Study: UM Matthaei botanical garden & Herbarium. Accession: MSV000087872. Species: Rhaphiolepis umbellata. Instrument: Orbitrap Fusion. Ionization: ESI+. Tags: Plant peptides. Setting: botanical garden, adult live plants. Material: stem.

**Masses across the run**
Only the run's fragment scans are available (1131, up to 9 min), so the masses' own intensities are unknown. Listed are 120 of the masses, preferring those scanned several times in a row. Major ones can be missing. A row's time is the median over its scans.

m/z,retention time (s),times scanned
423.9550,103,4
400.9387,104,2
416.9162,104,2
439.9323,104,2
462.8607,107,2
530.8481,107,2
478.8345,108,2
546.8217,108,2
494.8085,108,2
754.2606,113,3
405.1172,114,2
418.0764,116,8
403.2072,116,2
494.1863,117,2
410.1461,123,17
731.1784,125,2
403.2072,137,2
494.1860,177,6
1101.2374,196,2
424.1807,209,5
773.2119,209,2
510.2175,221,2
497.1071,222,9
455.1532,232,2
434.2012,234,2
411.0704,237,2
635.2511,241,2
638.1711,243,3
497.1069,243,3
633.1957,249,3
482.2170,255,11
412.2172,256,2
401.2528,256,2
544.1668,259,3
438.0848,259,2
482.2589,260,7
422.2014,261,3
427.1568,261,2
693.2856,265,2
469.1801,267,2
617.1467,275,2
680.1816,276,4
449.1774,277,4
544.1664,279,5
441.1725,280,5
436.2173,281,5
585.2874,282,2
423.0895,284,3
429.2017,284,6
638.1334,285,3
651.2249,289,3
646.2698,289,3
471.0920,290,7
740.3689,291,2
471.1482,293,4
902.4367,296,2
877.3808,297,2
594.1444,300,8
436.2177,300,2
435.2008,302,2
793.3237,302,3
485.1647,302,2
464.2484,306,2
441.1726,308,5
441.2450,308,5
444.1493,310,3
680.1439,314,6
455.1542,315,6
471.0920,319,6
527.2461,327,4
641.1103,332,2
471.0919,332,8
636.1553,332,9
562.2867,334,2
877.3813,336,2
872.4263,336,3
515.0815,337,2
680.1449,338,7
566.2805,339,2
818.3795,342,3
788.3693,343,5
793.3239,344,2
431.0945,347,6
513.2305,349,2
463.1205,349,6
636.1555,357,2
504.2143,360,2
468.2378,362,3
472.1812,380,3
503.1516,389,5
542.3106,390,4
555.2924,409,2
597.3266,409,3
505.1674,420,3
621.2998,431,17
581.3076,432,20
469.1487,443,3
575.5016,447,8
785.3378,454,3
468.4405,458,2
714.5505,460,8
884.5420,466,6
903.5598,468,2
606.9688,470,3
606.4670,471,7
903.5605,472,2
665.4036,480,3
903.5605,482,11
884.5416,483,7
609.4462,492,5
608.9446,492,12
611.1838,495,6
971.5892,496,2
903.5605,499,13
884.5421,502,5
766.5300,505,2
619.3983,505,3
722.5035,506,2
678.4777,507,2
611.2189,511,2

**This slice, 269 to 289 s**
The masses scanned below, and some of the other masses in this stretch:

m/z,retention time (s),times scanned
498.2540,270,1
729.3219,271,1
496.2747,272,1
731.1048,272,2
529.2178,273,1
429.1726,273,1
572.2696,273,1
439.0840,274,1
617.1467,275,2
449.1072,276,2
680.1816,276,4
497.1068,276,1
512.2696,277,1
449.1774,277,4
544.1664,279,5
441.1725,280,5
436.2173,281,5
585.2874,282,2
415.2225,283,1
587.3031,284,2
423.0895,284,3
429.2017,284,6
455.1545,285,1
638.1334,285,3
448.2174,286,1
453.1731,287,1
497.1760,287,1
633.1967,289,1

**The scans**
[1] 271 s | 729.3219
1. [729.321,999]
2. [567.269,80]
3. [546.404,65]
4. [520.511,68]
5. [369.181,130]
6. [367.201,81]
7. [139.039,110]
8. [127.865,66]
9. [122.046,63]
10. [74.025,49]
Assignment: Precursor loses C6H10O5 to 567.269. Best ion formula, uncertain: C37H49N2O13+. A better scan would help confirm this. Estimated probability 0.72.

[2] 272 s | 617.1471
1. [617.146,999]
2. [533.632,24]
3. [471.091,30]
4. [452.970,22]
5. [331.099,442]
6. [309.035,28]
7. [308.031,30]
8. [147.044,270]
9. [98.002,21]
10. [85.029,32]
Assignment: Assigned product ions: 331.099 C12H20NaO9+, 147.044 C9H7O2+, 85.029 C4H5O2+. Likely kaempferol-3-O-rutinoside, CC1OC(OCC2OC(Oc3c(-c4ccc(O)cc4)oc4cc(O)cc(O)c4c3=O)C(O)C(O)C2O)C(O)C(O)C1O or a close isomer (C27H30O15, [M+Na]+). Estimated probability 0.74.
Possible structures for C27H30O15 [M+Na]+ (probability):
kaempferol-3-O-rutinoside, CC1OC(OCC2OC(Oc3c(-c4ccc(O)cc4)oc4cc(O)cc(O)c4c3=O)C(O)C(O)C2O)C(O)C(O)C1O 0.47
Kaempferol-7-O-neohesperidoside, CC1OC(OC2C(Oc3c(-c4ccc(O)cc4)oc4cc(O)cc(O)c4c3=O)OC(CO)C(O)C2O)C(O)C(O)C1O 0.08
kaempfenol-3-rham(4)-gluc, CC1OC(OC2C(CO)OC(Oc3c(-c4ccc(O)cc4)oc4cc(O)cc(O)c4c3=O)C(O)C2O)C(O)C(O)C1O 0.04
something else 0.41

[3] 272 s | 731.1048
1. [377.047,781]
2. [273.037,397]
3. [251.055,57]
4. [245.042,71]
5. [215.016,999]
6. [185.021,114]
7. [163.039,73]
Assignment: Formula candidates: C30H28NaO20+, score 0.26.

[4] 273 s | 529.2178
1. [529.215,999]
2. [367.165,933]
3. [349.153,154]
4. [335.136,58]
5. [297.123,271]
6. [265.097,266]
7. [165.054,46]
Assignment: Precursor loses C6H10O5 to 367.165. [M+H]+ of C27H32N2O9; a weak lead is 3,4-dehydro-strictosidine, C=CC1C(OC2OC(CO)C(O)C(O)C2O)OC=C(C(=O)OC)C1CC1=NCCc2c1[nH]c1ccccc21 or something close to it. Estimated probability 0.52.
Possible structures for C27H32N2O9 [M+H]+ (probability):
3,4-dehydro-strictosidine, C=CC1C(OC2OC(CO)C(O)C(O)C2O)OC=C(C(=O)OC)C1CC1=NCCc2c1[nH]c1ccccc21 0.40
C=CC1C(O)OC=C(C(=O)OC)C1CC1=NCCc2c1n(C1OC(CO)C(O)C(O)C1O)c1ccccc21 (in silico) 0.03
something else 0.57

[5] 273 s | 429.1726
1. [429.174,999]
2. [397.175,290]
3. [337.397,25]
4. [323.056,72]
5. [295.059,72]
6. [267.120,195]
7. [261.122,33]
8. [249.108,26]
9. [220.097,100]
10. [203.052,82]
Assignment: Precursor loses C6H10O5 to 267.120. Ion formula C18H30NaO10+; adduct and structure open. A better scan would help confirm this.

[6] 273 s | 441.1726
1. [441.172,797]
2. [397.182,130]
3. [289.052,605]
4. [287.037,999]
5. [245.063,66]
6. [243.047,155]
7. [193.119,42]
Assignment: Likely formula C19H30O10 ([M+Na]+, ion C19H30NaO10+). Estimated probability 0.99.

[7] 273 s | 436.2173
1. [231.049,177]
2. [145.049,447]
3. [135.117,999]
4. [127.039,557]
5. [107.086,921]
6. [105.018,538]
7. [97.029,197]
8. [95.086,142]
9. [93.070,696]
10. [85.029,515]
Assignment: Comes out with scan 6, and the two masses fit one molecule, C19H30O10, as [M+Na]+ there and [M+NH4]+ here. So this ion is probably C19H34NO10+.
Possible structures for C19H30O10 [M+NH4]+ (probability):
CC(C)C1=CC(OC2OC(COC(=O)CC(=O)O)C(O)C(O)C2O)C(C)(O)CC1 0.11
CC(C)C1=C(OC2OC(COC(=O)CC(=O)O)C(O)C(O)C2O)CC(C)(O)CC1 0.04
something else 0.85

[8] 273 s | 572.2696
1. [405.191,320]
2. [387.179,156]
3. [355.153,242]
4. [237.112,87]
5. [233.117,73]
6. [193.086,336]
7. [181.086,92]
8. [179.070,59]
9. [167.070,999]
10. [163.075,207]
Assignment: Assigned ions: 405.191 C22H29O7+, 193.086 C11H13O3+, 167.070 C9H11O3+. [M+NH4]+ of C27H38O12; a weak lead is Ssioriside, COc1cc(CC(CO)C(COC2OCC(O)C(O)C2O)Cc2cc(OC)c(O)c(OC)c2)cc(OC)c1O or something close to it. Estimated probability 0.67.

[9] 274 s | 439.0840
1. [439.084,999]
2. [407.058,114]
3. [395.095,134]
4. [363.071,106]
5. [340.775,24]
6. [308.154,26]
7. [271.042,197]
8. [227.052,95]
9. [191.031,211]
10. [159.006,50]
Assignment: Precursor loses CH4O to 407.058, CO2 to 395.095. Assigned product ions: 407.058 C16H16NaO11+, 395.095 C16H20NaO10+, 363.071 C17H15O9+, 271.042 C9H12NaO8+, 227.052 C8H12NaO6+, 191.031 C8H8NaO4+. Likely formula C17H20O12 ([M+Na]+, ion C17H20NaO12+). Estimated probability 0.75.

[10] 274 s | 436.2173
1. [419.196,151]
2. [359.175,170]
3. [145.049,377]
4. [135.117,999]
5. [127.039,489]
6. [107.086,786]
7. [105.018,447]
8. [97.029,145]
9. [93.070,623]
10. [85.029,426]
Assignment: Appears at about the same time as scan 6, and the two masses fit one molecule, C19H30O10, as [M+Na]+ there and [M+NH4]+ here. The ion is then C19H34NO10+.
Possible structures for C19H30O10 [M+NH4]+ (probability):
CC(C)C1=CC(OC2OC(COC(=O)CC(=O)O)C(O)C(O)C2O)C(C)(O)CC1 0.11
CC(C)C1=C(OC2OC(COC(=O)CC(=O)O)C(O)C(O)C2O)CC(C)(O)CC1 0.04
something else 0.85

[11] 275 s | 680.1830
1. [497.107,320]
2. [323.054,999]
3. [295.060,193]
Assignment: Formula candidates: C30H34NO17+, score 0.30.

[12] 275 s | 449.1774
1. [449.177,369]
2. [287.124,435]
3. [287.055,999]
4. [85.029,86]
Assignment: Precursor loses C6H10O5 to 287.124. Likely formula C21H30O9 ([M+Na]+, ion C21H30NaO9+).

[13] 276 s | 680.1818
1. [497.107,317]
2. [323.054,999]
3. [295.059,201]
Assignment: Formula candidates: C30H34NO17+, score 0.74. If C30H34NO17+: fragment formulas: 497.107 C25H21O11+, 323.054 C18H11O6+, 295.059 C17H11O5+.

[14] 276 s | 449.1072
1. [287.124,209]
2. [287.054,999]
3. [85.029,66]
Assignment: Level 2: Kaempferol-3-O-glucoside | C21H20O11 | [M+H]+ | O=c1c(OC2OC(CO)C(O)C(O)C2O)c(-c2ccc(O)cc2)oc2cc(O)cc(O)c12 Alternative with the same formula: Kaempferol-4'-glucoside (O=c1c(O)c(-c2ccc(OC3OC(CO)C(O)C(O)C3O)cc2)oc2cc(O)cc(O)c12).

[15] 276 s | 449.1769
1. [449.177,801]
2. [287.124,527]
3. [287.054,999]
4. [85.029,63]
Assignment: Precursor loses C6H10O5 to 287.124. Likely formula C21H30O9 ([M+Na]+, ion C21H30NaO9+).

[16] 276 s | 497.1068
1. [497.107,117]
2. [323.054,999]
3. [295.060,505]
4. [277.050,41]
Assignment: Peaks explained: 323.054 C18H11O6+, 295.060 C17H11O5+, 277.050 C17H9O4+. Ion formula C25H21O11+; adduct and structure open. Estimated probability 0.97.

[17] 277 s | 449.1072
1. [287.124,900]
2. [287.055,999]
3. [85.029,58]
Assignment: Fragment formulas: 287.055 C15H11O6+, 85.029 C4H5O2+. Ion formula C21H21O11+; adduct and structure open. Estimated probability 0.97.

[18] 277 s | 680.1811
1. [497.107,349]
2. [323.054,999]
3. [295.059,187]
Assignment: Peaks explained: 497.107 C25H21O11+, 323.054 C18H11O6+, 295.059 C17H11O5+. Level 4: C30H34NO17+.

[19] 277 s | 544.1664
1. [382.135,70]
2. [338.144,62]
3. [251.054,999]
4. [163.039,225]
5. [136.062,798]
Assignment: Small ions: 136.062 C5H6N5+. Formula candidates: C24H26N5O10+, score 0.20.

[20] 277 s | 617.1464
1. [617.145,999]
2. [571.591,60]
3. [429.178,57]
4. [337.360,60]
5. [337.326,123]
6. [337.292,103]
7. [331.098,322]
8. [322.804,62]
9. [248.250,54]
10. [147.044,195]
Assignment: Best ion formula, uncertain: C27H30NaO15+.

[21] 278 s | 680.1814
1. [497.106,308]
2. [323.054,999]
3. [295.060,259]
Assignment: Fragment formulas: 497.106 C25H21O11+, 323.054 C18H11O6+, 295.060 C17H11O5+. The ion is best explained as C30H34NO17+.

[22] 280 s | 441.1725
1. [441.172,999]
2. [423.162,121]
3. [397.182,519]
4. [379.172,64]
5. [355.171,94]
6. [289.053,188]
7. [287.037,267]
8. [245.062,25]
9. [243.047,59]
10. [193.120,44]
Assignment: Fragments: 423.162 C19H28NaO9+, 397.182 C18H30NaO8+, 289.053 C9H14NaO9+, 287.037 C9H12NaO9+. Likely formula C19H30O10 ([M+Na]+, ion C19H30NaO10+). Estimated probability 0.98.
Possible structures for C19H30O10 [M+Na]+ (probability):
CC(C)C1=CC(OC2OC(COC(=O)CC(=O)O)C(O)C(O)C2O)C(C)(O)CC1 0.12
C=CC(C)(O)CCC=C(C)COC1OC(COC(=O)CC(=O)O)C(O)C(O)C1O (in silico) 0.08
something else 0.80

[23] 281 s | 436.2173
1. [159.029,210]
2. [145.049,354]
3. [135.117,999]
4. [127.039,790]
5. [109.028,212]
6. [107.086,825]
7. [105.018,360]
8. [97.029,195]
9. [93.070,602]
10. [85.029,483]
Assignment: Appears at about the same time as scan 6, and together they fit one molecule, C19H30O10, as [M+Na]+ there and [M+NH4]+ here. The ion is then C19H34NO10+.
Possible structures for C19H30O10 [M+NH4]+ (probability):
CC(C)C1=CC(OC2OC(COC(=O)CC(=O)O)C(O)C(O)C2O)C(C)(O)CC1 0.11
CC(C)C1=C(OC2OC(COC(=O)CC(=O)O)C(O)C(O)C2O)CC(C)(O)CC1 0.04
something else 0.85

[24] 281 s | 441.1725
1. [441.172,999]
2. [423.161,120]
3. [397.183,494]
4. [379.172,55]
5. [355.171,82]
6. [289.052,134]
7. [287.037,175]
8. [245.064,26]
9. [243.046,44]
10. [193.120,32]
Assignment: Likely formula C19H30O10 ([M+Na]+, ion C19H30NaO10+). Estimated probability 0.99.
Possible structures for C19H30O10 [M+Na]+ (probability):
CC(C)C1=CC(OC2OC(COC(=O)CC(=O)O)C(O)C(O)C2O)C(C)(O)CC1 0.12
C=CC(C)(O)CCC=C(C)COC1OC(COC(=O)CC(=O)O)C(O)C(O)C1O (in silico) 0.08
something else 0.80

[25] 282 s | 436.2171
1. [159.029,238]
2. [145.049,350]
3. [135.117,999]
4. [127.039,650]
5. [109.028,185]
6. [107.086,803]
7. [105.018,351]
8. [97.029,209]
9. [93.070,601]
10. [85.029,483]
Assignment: Comes out with scan 6, and together they fit one molecule, C19H30O10, as [M+Na]+ there and [M+NH4]+ here. The ion is then C19H34NO10+.
Possible structures for C19H30O10 [M+NH4]+ (probability):
CC(C)C1=CC(OC2OC(COC(=O)CC(=O)O)C(O)C(O)C2O)C(C)(O)CC1 0.11
CC(C)C1=C(OC2OC(COC(=O)CC(=O)O)C(O)C(O)C2O)CC(C)(O)CC1 0.04
something else 0.85

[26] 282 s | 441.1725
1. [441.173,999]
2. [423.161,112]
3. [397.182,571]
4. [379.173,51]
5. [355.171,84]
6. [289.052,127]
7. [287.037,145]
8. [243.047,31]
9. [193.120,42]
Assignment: Likely formula C19H30O10 ([M+Na]+, ion C19H30NaO10+). Estimated probability 0.99.
Possible structures for C19H30O10 [M+Na]+ (probability):
CC(C)C1=CC(OC2OC(COC(=O)CC(=O)O)C(O)C(O)C2O)C(C)(O)CC1 0.12
C=CC(C)(O)CCC=C(C)COC1OC(COC(=O)CC(=O)O)C(O)C(O)C1O (in silico) 0.08
something else 0.80

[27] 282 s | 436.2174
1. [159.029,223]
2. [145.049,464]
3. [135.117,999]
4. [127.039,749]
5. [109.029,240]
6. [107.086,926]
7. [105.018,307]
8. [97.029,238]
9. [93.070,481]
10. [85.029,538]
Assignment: Comes out with scan 6, and the two masses fit one molecule, C19H30O10, as [M+Na]+ there and [M+NH4]+ here. That would make the ion C19H34NO10+.
Possible structures for C19H30O10 [M+NH4]+ (probability):
CC(C)C1=CC(OC2OC(COC(=O)CC(=O)O)C(O)C(O)C2O)C(C)(O)CC1 0.11
CC(C)C1=C(OC2OC(COC(=O)CC(=O)O)C(O)C(O)C2O)CC(C)(O)CC1 0.04
something else 0.85

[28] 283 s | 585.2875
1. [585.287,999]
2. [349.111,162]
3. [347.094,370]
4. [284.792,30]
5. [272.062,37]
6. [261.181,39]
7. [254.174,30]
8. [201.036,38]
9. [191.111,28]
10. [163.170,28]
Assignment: Likely formula C27H46O12 ([M+Na]+, ion C27H46NaO12+). A better scan would help confirm this. Estimated probability 0.92.

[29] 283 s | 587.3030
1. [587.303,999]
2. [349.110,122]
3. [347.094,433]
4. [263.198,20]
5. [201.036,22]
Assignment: Likely formula C27H48O12 ([M+Na]+, ion C27H48NaO12+). Estimated probability 0.99.

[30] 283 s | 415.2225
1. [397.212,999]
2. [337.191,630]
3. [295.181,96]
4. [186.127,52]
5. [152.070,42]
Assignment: Likely formula C23H30N2O5 ([M+H]+, ion C23H31N2O5+). Estimated probability 0.97.
Possible structures for C23H30N2O5 [M+H]+ (probability):
19(S)-Hydroxyconopharyngine, COC(=O)C12CC3CC(C(C)O)C1N(CCc1c2[nH]c2cc(OC)c(OC)cc12)C3 0.17
3-hydroxy-conopharyngine, CCC1CC2CC3(C(=O)OC)c4[nH]c5cc(OC)c(OC)cc5c4CCN(C2O)C13 0.03
something else 0.80

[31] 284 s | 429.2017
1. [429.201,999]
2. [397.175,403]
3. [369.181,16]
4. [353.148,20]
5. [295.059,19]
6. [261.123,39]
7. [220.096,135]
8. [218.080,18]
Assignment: Precursor loses CH4O to 397.175. Likely Carapanaubine, COC(=O)C1=COC(C)C2CN3CCC4(C(=O)Nc5cc(OC)c(OC)cc54)C3CC12 or a close isomer (C23H28N2O6, [M+H]+). Estimated probability 0.80.
Possible structures for C23H28N2O6 [M+H]+ (probability):
Carapanaubine, COC(=O)C1=COC(C)C2CN3CCC4(C(=O)Nc5cc(OC)c(OC)cc54)C3CC12 0.35
Isomajdine, COC(=O)C1=COC(C)C2CN3CCC4(C(=O)Nc5c4ccc(OC)c5OC)C3CC12 0.25
something else 0.40

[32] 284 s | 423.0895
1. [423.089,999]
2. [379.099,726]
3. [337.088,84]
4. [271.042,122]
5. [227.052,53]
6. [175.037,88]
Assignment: Fragments: 379.099 C16H20NaO9+, 337.088 C14H18NaO8+, 271.042 C9H12NaO8+, 175.037 C8H8NaO3+. Likely formula C17H20O11 ([M+Na]+, ion C17H20NaO11+). Estimated probability 0.99.
Possible structures for C17H20O11 [M+Na]+ (probability):
COC(=O)c1ccccc1OC1OC(COC(=O)CC(=O)O)C(O)C(O)C1O (in silico) 0.21
something else 0.79

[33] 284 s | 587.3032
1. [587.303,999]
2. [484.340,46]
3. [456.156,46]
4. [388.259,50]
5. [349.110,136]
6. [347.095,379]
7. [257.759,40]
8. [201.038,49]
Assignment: Likely formula C27H48O12 ([M+Na]+, ion C27H48NaO12+). Estimated probability 0.96.

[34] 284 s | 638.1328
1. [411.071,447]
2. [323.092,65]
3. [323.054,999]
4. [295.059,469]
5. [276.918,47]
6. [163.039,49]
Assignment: Formula candidates: C27H28NO17+, score 0.28.

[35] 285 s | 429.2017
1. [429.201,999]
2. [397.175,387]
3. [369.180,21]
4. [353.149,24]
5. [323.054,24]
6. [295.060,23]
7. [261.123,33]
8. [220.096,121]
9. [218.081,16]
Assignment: Precursor loses CH4O to 397.175. Likely Carapanaubine, COC(=O)C1=COC(C)C2CN3CCC4(C(=O)Nc5cc(OC)c(OC)cc54)C3CC12 or a close isomer (C23H28N2O6, [M+H]+). Estimated probability 0.80.
Possible structures for C23H28N2O6 [M+H]+ (probability):
Carapanaubine, COC(=O)C1=COC(C)C2CN3CCC4(C(=O)Nc5cc(OC)c(OC)cc54)C3CC12 0.34
Isomajdine, COC(=O)C1=COC(C)C2CN3CCC4(C(=O)Nc5c4ccc(OC)c5OC)C3CC12 0.25
something else 0.41

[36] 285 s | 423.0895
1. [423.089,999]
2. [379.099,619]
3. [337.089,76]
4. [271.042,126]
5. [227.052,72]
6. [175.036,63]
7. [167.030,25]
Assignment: Likely formula C17H20O11 ([M+Na]+, ion C17H20NaO11+). Estimated probability 0.99. Class: Organooxygen compounds.
Possible structures for C17H20O11 [M+Na]+ (probability):
COC(=O)c1ccccc1OC1OC(COC(=O)CC(=O)O)C(O)C(O)C1O (in silico) 0.21
something else 0.79

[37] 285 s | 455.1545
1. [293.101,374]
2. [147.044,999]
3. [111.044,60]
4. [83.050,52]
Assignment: Precursor loses C6H10O5 to 293.101. Peaks explained: 293.101 C15H17O6+, 147.044 C9H7O2+, 111.044 C6H7O2+, 83.050 C5H7O+. Best ion formula, uncertain: C21H27O11+. Estimated probability 0.86.
Possible structures for C21H26O11 [M+H]+ (probability):
O=C(C=Cc1ccc(O)cc1)OC1C(O)C=CC(OC2OC(CO)C(O)C(O)C2O)C1O (in silico) 0.13
something else 0.87

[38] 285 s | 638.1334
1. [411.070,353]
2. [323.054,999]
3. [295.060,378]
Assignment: Formula candidates: C27H28NO17+, score 0.34.

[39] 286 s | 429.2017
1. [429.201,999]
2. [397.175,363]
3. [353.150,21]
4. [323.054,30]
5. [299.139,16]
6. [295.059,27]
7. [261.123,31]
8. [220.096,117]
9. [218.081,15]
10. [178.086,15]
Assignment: Precursor loses CH4O to 397.175. Likely Carapanaubine, COC(=O)C1=COC(C)C2CN3CCC4(C(=O)Nc5cc(OC)c(OC)cc54)C3CC12 or a close isomer (C23H28N2O6, [M+H]+). Estimated probability 0.80.
Possible structures for C23H28N2O6 [M+H]+ (probability):
Carapanaubine, COC(=O)C1=COC(C)C2CN3CCC4(C(=O)Nc5cc(OC)c(OC)cc54)C3CC12 0.34
Isomajdine, COC(=O)C1=COC(C)C2CN3CCC4(C(=O)Nc5c4ccc(OC)c5OC)C3CC12 0.25
something else 0.41

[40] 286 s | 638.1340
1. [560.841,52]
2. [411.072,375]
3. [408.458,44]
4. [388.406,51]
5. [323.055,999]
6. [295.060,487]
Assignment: Formula candidates: C27H28NO17+, score 0.87. If C27H28NO17+: fragment formulas: 411.072 C21H15O9+, 323.055 C18H11O6+, 295.060 C17H11O5+.

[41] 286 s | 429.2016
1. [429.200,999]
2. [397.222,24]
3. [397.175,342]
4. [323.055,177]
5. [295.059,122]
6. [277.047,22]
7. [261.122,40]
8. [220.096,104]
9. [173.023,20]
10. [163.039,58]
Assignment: Precursor loses CH4O to 397.175. Peaks explained: 397.175 C22H25N2O5+, 220.096 C12H14NO3+, 163.039 C9H7O3+. Best ion formula, uncertain: C23H29N2O6+. Estimated probability 0.82.

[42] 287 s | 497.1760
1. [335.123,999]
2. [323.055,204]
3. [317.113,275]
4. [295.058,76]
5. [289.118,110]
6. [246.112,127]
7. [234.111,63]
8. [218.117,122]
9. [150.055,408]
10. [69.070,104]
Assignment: Precursor loses C6H10O5 to 335.123, C6H12O6 to 317.113. Likely formula C22H28N2O11 ([M+H]+, ion C22H29N2O11+). Estimated probability 0.71.

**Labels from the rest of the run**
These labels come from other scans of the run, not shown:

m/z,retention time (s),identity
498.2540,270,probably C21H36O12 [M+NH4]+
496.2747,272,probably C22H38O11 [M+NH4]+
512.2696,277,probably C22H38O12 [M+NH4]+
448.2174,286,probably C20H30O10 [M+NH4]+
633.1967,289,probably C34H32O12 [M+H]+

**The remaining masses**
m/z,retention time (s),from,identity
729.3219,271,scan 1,tentatively C37H49N2O13+
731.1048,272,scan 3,unlabelled
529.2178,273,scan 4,"tentatively 3,4-dehydro-strictosidine or an isomer, C27H32N2O9 [M+H]+"
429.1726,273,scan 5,probably C18H30NaO10+
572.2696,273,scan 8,"tentatively Ssioriside or an isomer, C27H38O12 [M+NH4]+"
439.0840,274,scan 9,probably C17H20O12 [M+Na]+
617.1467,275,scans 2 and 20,"likely kaempferol-3-O-rutinoside or an isomer, C27H30O15 [M+Na]+"
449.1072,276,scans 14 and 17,"putatively Kaempferol-3-O-glucoside or an isomer, C21H20O11 [M+H]+"
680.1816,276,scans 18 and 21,C30H34NO17+
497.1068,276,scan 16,C25H21O11+
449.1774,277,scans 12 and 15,probably C21H30O9 [M+Na]+
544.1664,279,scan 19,unlabelled
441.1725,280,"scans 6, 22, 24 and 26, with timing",probably [M+Na]+ of the molecule that gives 436.2173 (C19H30O10)
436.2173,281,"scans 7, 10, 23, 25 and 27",probably C19H30O10 [M+NH4]+
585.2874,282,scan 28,probably C27H46O12 [M+Na]+
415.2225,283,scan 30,probably C23H30N2O5 [M+H]+
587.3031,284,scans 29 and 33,probably C27H48O12 [M+Na]+
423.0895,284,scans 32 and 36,probably C17H20O11 [M+Na]+
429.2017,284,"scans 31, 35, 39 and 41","likely Carapanaubine or an isomer, C23H28N2O6 [M+H]+"
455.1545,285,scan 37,tentatively C21H27O11+
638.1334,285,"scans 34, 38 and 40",unlabelled
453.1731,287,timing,probably [M+Na]+ of the molecule that gives 448.2174 (C20H30O10)
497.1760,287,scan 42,probably C22H28N2O11 [M+H]+

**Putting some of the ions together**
- At 281 s, 2 masses probably come from one molecule, C19H30O10: 436.2173 [M+NH4]+ and 441.1725 [M+Na]+.
- At 286 s, 2 masses probably come from one molecule, C20H30O10: 448.2174 [M+NH4]+ and 453.1731 [M+Na]+.